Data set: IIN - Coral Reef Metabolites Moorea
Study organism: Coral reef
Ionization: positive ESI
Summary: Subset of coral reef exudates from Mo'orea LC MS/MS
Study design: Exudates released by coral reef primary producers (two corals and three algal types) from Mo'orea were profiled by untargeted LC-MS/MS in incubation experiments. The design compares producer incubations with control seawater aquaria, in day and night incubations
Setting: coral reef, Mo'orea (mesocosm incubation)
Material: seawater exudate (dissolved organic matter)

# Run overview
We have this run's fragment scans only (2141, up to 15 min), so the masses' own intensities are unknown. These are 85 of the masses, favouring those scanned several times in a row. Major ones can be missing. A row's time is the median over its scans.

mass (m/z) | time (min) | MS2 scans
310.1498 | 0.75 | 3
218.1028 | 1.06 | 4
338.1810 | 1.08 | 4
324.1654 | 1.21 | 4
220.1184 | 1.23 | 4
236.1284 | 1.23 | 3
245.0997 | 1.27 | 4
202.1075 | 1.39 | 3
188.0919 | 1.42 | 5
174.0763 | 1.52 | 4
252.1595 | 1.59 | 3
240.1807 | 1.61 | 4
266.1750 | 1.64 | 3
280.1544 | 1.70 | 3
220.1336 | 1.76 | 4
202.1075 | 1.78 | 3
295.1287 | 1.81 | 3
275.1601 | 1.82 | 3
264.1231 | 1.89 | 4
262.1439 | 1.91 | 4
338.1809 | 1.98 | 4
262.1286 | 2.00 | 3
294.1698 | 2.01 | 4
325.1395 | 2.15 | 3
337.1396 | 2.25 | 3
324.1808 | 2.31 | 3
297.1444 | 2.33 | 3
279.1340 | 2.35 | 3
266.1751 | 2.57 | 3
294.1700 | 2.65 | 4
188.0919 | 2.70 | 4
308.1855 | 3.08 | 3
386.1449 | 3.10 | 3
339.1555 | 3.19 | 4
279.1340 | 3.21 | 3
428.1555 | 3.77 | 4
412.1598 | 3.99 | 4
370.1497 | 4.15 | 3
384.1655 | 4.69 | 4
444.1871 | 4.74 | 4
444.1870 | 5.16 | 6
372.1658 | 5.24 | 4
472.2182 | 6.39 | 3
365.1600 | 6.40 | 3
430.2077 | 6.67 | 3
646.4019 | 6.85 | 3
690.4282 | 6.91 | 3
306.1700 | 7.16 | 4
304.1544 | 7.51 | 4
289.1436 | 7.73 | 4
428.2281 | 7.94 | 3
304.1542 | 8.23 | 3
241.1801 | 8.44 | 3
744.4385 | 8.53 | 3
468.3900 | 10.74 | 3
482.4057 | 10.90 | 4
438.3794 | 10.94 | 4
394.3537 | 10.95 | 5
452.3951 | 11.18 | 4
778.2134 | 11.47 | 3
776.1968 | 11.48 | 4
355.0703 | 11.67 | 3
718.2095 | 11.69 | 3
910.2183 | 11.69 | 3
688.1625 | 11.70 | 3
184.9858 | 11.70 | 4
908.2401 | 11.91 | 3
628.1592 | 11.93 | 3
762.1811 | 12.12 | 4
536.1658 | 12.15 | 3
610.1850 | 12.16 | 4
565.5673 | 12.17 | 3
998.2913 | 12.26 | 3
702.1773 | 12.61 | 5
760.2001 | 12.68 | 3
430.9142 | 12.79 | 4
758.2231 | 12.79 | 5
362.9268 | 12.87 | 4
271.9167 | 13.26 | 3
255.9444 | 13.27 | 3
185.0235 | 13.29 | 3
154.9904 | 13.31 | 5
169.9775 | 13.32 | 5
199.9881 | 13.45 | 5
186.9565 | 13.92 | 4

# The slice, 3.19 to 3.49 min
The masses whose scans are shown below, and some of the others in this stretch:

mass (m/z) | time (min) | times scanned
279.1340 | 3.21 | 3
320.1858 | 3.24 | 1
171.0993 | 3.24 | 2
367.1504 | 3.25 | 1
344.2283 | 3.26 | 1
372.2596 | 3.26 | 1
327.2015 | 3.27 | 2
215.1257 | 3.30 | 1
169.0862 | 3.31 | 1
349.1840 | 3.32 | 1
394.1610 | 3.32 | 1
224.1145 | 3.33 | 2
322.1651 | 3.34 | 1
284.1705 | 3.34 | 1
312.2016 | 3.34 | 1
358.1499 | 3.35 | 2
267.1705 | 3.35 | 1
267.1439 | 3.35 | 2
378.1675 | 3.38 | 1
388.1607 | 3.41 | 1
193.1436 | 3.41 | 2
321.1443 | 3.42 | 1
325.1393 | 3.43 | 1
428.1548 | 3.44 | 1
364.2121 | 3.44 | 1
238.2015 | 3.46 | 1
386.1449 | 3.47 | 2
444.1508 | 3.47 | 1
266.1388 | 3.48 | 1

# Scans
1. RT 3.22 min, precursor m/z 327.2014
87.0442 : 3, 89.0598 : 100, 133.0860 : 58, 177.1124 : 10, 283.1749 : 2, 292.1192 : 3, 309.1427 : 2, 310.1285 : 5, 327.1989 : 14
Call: Tentatively heptaethylene glycol, OCCOCCOCCOCCOCCOCCOCCO or a related isomer (C14H30O8, [M+H]+).
Annotated peaks: m/z 89.0598 C4H9O2+ | m/z 133.0860 C6H13O3+ | m/z 177.1124 C8H17O4+ | m/z 327.1989 C14H31O8+ precursor
Structure candidates for C14H30O8 [M+H]+, most likely first: heptaethylene glycol, OCCOCCOCCOCCOCCOCCOCCO (14%) | none of these (86%)

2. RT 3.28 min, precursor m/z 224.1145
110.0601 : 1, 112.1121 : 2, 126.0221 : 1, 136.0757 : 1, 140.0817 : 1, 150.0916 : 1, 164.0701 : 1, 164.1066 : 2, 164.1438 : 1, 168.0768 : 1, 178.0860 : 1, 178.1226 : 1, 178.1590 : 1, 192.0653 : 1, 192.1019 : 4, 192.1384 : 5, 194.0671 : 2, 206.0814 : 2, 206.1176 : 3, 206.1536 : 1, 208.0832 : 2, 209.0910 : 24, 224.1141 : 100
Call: Likely formula C9H13N5O2 ([M+H]+, ion C9H14N5O2+).
Annotated peaks: m/z 112.1121 C7H14N+ | m/z 140.0817 C6H10N3O+ | m/z 168.0768 C7H10N3O2+ | m/z 194.0671 C7H8N5O2+ | m/z 208.0832 C8H10N5O2+ | m/z 209.0910 C8H11N5O2+• | m/z 224.1141 C9H14N5O2+ precursor

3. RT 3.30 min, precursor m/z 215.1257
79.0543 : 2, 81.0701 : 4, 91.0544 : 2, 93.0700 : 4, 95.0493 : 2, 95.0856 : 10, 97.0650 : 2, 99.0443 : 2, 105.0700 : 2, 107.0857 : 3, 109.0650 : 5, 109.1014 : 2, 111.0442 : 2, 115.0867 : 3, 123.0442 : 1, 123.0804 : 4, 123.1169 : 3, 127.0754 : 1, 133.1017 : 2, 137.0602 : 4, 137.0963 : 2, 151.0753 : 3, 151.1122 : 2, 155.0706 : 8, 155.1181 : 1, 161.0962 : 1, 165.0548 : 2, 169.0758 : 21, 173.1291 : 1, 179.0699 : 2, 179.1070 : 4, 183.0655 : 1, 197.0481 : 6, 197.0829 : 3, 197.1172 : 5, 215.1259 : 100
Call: The ion is C9H20NaO4+. This ion alone may not settle the call.

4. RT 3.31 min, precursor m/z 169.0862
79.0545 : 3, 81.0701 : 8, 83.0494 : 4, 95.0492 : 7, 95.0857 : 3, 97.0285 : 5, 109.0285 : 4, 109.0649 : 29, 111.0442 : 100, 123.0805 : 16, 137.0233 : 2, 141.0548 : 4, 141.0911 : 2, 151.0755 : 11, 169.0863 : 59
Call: Likely formula C9H12O3 ([M+H]+, ion C9H13O3+).
Annotated peaks: m/z 81.0701 C6H9+ | m/z 95.0492 C6H7O+ | m/z 97.0285 C5H5O2+ | m/z 109.0285 C6H5O2+ | m/z 109.0649 C7H9O+ | m/z 111.0442 C6H7O2+ | m/z 123.0805 C8H11O+ | m/z 141.0548 C7H9O3+ | m/z 151.0755 C9H11O2+ | m/z 169.0863 C9H13O3+ precursor

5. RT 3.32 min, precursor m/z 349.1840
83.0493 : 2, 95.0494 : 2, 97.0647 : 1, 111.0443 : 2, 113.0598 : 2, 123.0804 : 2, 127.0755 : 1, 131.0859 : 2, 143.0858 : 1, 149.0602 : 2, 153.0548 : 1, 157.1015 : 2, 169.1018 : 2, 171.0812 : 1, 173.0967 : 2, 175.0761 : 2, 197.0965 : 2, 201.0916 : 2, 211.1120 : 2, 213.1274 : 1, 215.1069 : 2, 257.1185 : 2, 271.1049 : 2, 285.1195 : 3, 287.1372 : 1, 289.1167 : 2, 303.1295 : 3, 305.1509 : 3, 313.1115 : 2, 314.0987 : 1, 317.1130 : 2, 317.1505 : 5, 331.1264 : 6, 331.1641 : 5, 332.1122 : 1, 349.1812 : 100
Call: Comes out with scan 1, and together they fit one molecule, C14H30O8, as [M+H]+ there and [M+Na]+ here. From this scan alone: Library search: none. Formula: undetermined. By mass alone: 169.1018 C13H13+, 157.1015 C12H13+, 153.0548 C8H9O3+, 143.0858 C11H11+, 131.0859 C10H11+, 127.0755 C7H11O2+, 123.0804 C8H11O+, 113.0598 C6H9O2+, 111.0443 C6H7O2+, 97.0647 C6H9O+, 95.0494 C6H7O+, 83.0493 C5H7O+.

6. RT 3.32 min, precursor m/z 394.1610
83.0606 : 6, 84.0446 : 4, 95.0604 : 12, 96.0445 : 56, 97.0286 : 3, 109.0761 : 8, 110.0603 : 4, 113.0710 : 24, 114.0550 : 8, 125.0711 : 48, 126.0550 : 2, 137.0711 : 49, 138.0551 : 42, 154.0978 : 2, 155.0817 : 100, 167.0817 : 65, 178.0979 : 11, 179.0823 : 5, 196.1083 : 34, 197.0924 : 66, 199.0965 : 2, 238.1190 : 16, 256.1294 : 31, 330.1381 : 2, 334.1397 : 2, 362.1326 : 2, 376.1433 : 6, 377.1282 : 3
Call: Best ion formula, uncertain: C18H24N3O7+.
Annotated peaks: m/z 83.0606 C4H7N2+ | m/z 84.0446 C4H6NO+ | m/z 95.0604 C5H7N2+ | m/z 96.0445 C5H6NO+ | m/z 109.0761 C6H9N2+ | m/z 113.0710 C5H9N2O+ | m/z 114.0550 C5H8NO2+ | m/z 125.0711 C6H9N2O+ | m/z 137.0711 C7H9N2O+ | m/z 138.0551 C7H8NO2+ | m/z 155.0817 C7H11N2O2+ | m/z 167.0817 C8H11N2O2+ | m/z 178.0979 C9H12N3O+ | m/z 179.0823 C9H11N2O2+ | m/z 196.1083 C9H14N3O2+ | m/z 197.0924 C9H13N2O3+ | m/z 238.1190 C11H16N3O3+ | m/z 256.1294 C11H18N3O4+

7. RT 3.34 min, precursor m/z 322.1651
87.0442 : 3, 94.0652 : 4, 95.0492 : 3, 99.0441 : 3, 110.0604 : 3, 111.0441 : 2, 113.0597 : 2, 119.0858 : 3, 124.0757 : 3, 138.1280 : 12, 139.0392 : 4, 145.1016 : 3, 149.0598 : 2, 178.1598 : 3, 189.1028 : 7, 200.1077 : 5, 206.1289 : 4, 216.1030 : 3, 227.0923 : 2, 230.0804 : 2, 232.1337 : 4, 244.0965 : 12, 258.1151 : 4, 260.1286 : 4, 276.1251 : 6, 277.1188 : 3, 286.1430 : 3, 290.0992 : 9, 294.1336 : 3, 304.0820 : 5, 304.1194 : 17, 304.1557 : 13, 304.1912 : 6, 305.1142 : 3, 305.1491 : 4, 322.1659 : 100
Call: Best ion formula, uncertain: C17H24NO5+.
Annotated peaks: m/z 87.0442 C4H7O2+ | m/z 94.0652 C6H8N+ | m/z 95.0492 C6H7O+ | m/z 99.0441 C5H7O2+ | m/z 110.0604 C6H8NO+ | m/z 111.0441 C6H7O2+ | m/z 113.0597 C6H9O2+ | m/z 119.0858 C9H11+ | m/z 124.0757 C7H10NO+ | m/z 138.1280 C9H16N+ | m/z 139.0392 C7H7O3+ | m/z 145.1016 C11H13+ | m/z 149.0598 C9H9O2+ | m/z 178.1598 C12H20N+ | m/z 200.1077 C13H14NO+ | m/z 216.1030 C13H14NO2+ | m/z 227.0923 C11H15O5+ | m/z 232.1337 C14H18NO2+ | m/z 244.0965 C14H14NO3+ | m/z 260.1286 C15H18NO3+ | m/z 286.1430 C17H20NO3+ | m/z 294.1336 C15H20NO5+ | m/z 304.1557 C17H22NO4+ | m/z 322.1659 C17H24NO5+ precursor

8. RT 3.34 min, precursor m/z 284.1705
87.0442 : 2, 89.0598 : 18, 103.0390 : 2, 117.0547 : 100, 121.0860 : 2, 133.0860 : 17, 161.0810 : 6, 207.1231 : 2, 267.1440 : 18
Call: [M+NH4]+ of C11H22O7; best candidate, uncertain: COC(=O)COCCOCCOCCOCCO. Class: Carboxylic acids and derivatives.
Annotated peaks: m/z 89.0598 C4H9O2+ | m/z 117.0547 C5H9O3+ | m/z 133.0860 C6H13O3+ | m/z 267.1440 C11H23O7+
Structure candidates for C11H22O7 [M+NH4]+, most likely first: COC(=O)COCCOCCOCCOCCO (69%) | none of these (31%)

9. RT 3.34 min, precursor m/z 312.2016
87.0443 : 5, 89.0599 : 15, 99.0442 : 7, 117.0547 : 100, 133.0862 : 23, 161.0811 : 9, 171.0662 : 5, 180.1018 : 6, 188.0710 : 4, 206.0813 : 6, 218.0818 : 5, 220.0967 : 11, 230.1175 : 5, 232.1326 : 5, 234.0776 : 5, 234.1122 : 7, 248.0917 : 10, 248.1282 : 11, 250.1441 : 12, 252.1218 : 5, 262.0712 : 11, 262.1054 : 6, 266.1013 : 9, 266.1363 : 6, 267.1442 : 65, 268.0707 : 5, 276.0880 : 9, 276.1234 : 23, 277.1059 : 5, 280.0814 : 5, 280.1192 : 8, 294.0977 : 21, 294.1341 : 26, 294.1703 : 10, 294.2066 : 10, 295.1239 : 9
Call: Likely formula C13H26O7 ([M+NH4]+, ion C13H30NO7+).
Annotated peaks: m/z 87.0443 C4H7O2+ | m/z 89.0599 C4H9O2+ | m/z 99.0442 C5H7O2+ | m/z 117.0547 C5H9O3+ | m/z 133.0862 C6H13O3+ | m/z 161.0811 C7H13O4+ | m/z 171.0662 C8H11O4+ | m/z 180.1018 C10H14NO2+ | m/z 267.1442 C11H23O7+

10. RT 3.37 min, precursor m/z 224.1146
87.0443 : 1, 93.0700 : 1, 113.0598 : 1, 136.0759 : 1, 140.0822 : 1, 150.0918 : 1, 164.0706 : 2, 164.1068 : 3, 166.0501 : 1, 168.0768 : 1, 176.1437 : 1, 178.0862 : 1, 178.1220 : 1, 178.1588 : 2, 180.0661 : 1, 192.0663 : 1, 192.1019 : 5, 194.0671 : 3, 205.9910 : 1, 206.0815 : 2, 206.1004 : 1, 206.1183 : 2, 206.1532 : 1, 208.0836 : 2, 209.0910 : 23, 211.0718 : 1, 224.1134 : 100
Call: Likely formula C9H13N5O2 ([M+H]+, ion C9H14N5O2+).
Annotated peaks: m/z 164.1068 C8H12N4+• | m/z 168.0768 C7H10N3O2+ | m/z 194.0671 C7H8N5O2+ | m/z 208.0836 C8H10N5O2+ | m/z 209.0910 C8H11N5O2+• | m/z 224.1134 C9H14N5O2+ precursor

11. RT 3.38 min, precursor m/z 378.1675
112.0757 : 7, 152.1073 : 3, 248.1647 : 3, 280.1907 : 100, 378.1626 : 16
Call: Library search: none. Formula: undetermined. Losses from the precursor: H3PO4 to 280.1907. By mass alone: 112.0757 C6H10NO+.

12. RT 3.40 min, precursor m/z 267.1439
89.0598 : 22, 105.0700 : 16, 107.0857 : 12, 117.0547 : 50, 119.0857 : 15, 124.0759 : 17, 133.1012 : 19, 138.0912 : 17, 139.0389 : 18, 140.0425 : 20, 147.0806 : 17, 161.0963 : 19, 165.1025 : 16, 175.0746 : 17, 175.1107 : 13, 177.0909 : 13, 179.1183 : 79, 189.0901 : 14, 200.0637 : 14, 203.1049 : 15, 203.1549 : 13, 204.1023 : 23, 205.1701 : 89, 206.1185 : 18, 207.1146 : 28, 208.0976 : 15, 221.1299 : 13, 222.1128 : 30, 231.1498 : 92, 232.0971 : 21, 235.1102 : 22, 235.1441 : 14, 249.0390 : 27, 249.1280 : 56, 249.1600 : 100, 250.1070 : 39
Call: Appears at about the same time as scan 8, and together they fit one molecule, C11H22O7, as [M+NH4]+ there and [M+H]+ here. The ion is then C11H23O7+.

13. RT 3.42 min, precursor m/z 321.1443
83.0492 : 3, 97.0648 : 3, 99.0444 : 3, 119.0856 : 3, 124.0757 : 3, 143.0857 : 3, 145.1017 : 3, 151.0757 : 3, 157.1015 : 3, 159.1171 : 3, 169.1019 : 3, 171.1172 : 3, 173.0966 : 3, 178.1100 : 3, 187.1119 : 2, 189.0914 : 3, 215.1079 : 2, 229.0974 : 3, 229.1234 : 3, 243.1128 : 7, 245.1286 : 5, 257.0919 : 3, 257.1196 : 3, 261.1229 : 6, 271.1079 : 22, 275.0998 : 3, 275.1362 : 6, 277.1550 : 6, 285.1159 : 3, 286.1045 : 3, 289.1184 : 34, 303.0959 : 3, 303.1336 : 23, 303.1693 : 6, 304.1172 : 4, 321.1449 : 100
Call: The ion is C16H21N2O5+.
Annotated peaks: m/z 83.0492 C5H7O+ | m/z 97.0648 C6H9O+ | m/z 99.0444 C5H7O2+ | m/z 119.0856 C9H11+ | m/z 124.0757 C7H10NO+ | m/z 143.0857 C11H11+ | m/z 145.1017 C11H13+ | m/z 151.0757 C9H11O2+ | m/z 157.1015 C12H13+ | m/z 159.1171 C12H15+ | m/z 169.1019 C13H13+ | m/z 171.1172 C13H15+ | m/z 173.0966 C12H13O+ | m/z 187.1119 C13H15O+ | m/z 189.0914 C12H13O2+ | m/z 215.1079 C14H15O2+ | m/z 229.0974 C13H13N2O2+ | m/z 229.1234 C15H17O2+ | m/z 243.1128 C14H15N2O2+ | m/z 245.1286 C14H17N2O2+ | m/z 257.0919 C14H13N2O3+ | m/z 261.1229 C14H17N2O3+ | m/z 271.1079 C15H15N2O3+ | m/z 277.1550 C15H21N2O3+ | m/z 289.1184 C15H17N2O4+ | m/z 303.1336 C16H19N2O4+ | m/z 304.1172 C16H18NO5+ | m/z 321.1449 C16H21N2O5+ precursor

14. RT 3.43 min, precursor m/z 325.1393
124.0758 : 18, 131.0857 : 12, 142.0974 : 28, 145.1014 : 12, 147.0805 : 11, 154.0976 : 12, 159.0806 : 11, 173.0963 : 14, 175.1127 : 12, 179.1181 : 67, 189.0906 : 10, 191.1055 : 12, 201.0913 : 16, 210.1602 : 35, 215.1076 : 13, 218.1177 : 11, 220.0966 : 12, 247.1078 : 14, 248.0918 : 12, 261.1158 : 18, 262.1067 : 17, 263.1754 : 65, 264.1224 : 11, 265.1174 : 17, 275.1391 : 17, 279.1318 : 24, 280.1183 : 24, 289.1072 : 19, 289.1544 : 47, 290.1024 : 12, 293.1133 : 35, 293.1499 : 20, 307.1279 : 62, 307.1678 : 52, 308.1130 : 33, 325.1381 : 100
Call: Best ion formula, uncertain: C15H21N2O6+. This scan alone may not settle the call.

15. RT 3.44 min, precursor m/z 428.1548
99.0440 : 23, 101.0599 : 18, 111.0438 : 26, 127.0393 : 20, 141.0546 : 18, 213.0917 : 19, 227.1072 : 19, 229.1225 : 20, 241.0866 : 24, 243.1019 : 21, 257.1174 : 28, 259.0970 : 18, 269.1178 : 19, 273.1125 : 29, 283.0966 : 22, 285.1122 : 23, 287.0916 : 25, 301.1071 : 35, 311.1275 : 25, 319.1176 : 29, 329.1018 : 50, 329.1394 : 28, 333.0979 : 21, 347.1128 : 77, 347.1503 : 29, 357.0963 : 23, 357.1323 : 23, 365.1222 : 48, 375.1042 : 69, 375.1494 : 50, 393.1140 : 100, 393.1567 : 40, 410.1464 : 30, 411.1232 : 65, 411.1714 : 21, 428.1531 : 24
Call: The ion is C19H26NO10+.
Annotated peaks: m/z 99.0440 C5H7O2+ | m/z 101.0599 C5H9O2+ | m/z 111.0438 C6H7O2+ | m/z 127.0393 C6H7O3+ | m/z 141.0546 C7H9O3+ | m/z 213.0917 C14H13O2+ | m/z 227.1072 C15H15O2+ | m/z 229.1225 C15H17O2+ | m/z 243.1019 C15H15O3+ | m/z 257.1174 C16H17O3+ | m/z 259.0970 C15H15O4+ | m/z 269.1178 C17H17O3+ | m/z 273.1125 C16H17O4+ | m/z 283.0966 C17H15O4+ | m/z 285.1122 C17H17O4+ | m/z 287.0916 C16H15O5+ | m/z 301.1071 C17H17O5+ | m/z 319.1176 C17H19O6+ | m/z 329.1018 C18H17O6+ | m/z 333.0979 C17H17O7+ | m/z 347.1128 C18H19O7+ | m/z 357.0963 C19H17O7+ | m/z 365.1222 C18H21O8+ | m/z 410.1464 C19H24NO9+ | m/z 428.1531 C19H26NO10+ precursor

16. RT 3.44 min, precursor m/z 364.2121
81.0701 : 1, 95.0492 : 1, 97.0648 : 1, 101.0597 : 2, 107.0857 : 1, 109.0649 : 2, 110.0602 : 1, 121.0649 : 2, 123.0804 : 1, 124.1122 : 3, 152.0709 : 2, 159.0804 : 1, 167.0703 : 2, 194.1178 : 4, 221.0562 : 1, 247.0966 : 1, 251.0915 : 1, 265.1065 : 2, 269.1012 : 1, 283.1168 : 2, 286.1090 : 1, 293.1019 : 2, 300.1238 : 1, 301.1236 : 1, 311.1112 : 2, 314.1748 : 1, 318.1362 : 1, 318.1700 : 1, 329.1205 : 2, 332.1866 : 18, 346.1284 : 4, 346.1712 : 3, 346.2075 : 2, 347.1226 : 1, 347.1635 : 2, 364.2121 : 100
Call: Best ion formula, uncertain: C20H30NO5+.
Annotated peaks: m/z 81.0701 C6H9+ | m/z 95.0492 C6H7O+ | m/z 97.0648 C6H9O+ | m/z 101.0597 C5H9O2+ | m/z 107.0857 C8H11+ | m/z 109.0649 C7H9O+ | m/z 110.0602 C6H8NO+ | m/z 121.0649 C8H9O+ | m/z 123.0804 C8H11O+ | m/z 124.1122 C8H14N+ | m/z 152.0709 C8H10NO2+ | m/z 159.0804 C11H11O+ | m/z 167.0703 C9H11O3+ | m/z 194.1178 C11H16NO2+ | m/z 247.0966 C14H15O4+ | m/z 251.0915 C13H15O5+ | m/z 265.1065 C14H17O5+ | m/z 314.1748 C19H24NO3+ | m/z 318.1700 C18H24NO4+ | m/z 332.1866 C19H26NO4+ | m/z 364.2121 C20H30NO5+ precursor

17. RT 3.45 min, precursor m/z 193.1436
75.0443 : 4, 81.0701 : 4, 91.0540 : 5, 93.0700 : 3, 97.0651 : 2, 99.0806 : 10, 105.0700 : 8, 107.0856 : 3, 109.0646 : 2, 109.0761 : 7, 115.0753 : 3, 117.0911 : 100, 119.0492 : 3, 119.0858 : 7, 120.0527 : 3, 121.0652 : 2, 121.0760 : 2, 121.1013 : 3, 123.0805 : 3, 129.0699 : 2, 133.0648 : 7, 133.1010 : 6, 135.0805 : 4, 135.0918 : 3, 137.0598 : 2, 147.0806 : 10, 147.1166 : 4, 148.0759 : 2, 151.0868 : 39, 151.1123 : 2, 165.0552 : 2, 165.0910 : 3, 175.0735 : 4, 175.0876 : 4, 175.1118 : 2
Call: Likely formula C9H20O4 ([M+H]+, ion C9H21O4+).
Annotated peaks: m/z 91.0540 C7H7+ | m/z 99.0806 C6H11O+ | m/z 105.0700 C8H9+ | m/z 117.0911 C6H13O2+

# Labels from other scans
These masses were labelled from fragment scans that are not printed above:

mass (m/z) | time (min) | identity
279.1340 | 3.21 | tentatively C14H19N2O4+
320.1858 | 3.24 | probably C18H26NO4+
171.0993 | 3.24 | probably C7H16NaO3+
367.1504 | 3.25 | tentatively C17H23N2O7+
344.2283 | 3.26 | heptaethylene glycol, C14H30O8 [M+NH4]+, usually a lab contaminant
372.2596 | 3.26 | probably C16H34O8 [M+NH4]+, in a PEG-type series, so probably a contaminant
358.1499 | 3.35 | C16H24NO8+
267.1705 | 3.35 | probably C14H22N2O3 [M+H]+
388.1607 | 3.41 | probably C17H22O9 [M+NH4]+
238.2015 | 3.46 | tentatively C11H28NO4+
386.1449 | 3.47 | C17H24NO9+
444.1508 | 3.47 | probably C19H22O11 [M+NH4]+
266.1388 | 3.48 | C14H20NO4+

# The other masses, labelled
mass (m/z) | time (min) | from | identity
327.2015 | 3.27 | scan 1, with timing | probably [M+H]+ of the molecule that gives 344.2283 (heptaethylene glycol), usually a lab contaminant
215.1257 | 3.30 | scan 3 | probably C9H20NaO4+
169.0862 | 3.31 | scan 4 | probably C9H12O3 [M+H]+
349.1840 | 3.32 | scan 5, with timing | probably [M+Na]+ of the molecule that gives 344.2283 (heptaethylene glycol), usually a lab contaminant
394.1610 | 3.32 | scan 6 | tentatively C18H24N3O7+
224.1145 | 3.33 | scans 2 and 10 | probably C9H13N5O2 [M+H]+
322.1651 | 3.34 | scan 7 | tentatively C17H24NO5+
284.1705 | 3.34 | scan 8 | tentatively COC(=O)COCCOCCOCCOCCO, C11H22O7 [M+NH4]+, usually a lab contaminant
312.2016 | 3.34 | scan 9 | probably C13H26O7 [M+NH4]+
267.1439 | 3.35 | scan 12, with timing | probably [M+H]+ of the molecule that gives 284.1705 (tentatively COC(=O)COCCOCCOCCOCCO), usually a lab contaminant
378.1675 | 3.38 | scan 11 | unlabelled
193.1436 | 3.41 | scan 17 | probably C9H20O4 [M+H]+
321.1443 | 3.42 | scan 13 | C16H21N2O5+
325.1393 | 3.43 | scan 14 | tentatively C15H21N2O6+
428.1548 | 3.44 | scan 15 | C19H26NO10+
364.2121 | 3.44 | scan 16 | tentatively C20H30NO5+

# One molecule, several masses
- At 3.26 min, 3 masses probably come from one molecule, heptaethylene glycol (C14H30O8), usually a lab contaminant: 344.2283 [M+NH4]+, 327.2015 [M+H]+ and 349.1840 [M+Na]+.
- At 3.34 min, 2 masses probably come from one molecule, tentatively COC(=O)COCCOCCOCCOCCO (C11H22O7), usually a lab contaminant: 284.1705 [M+NH4]+ and 267.1439 [M+H]+.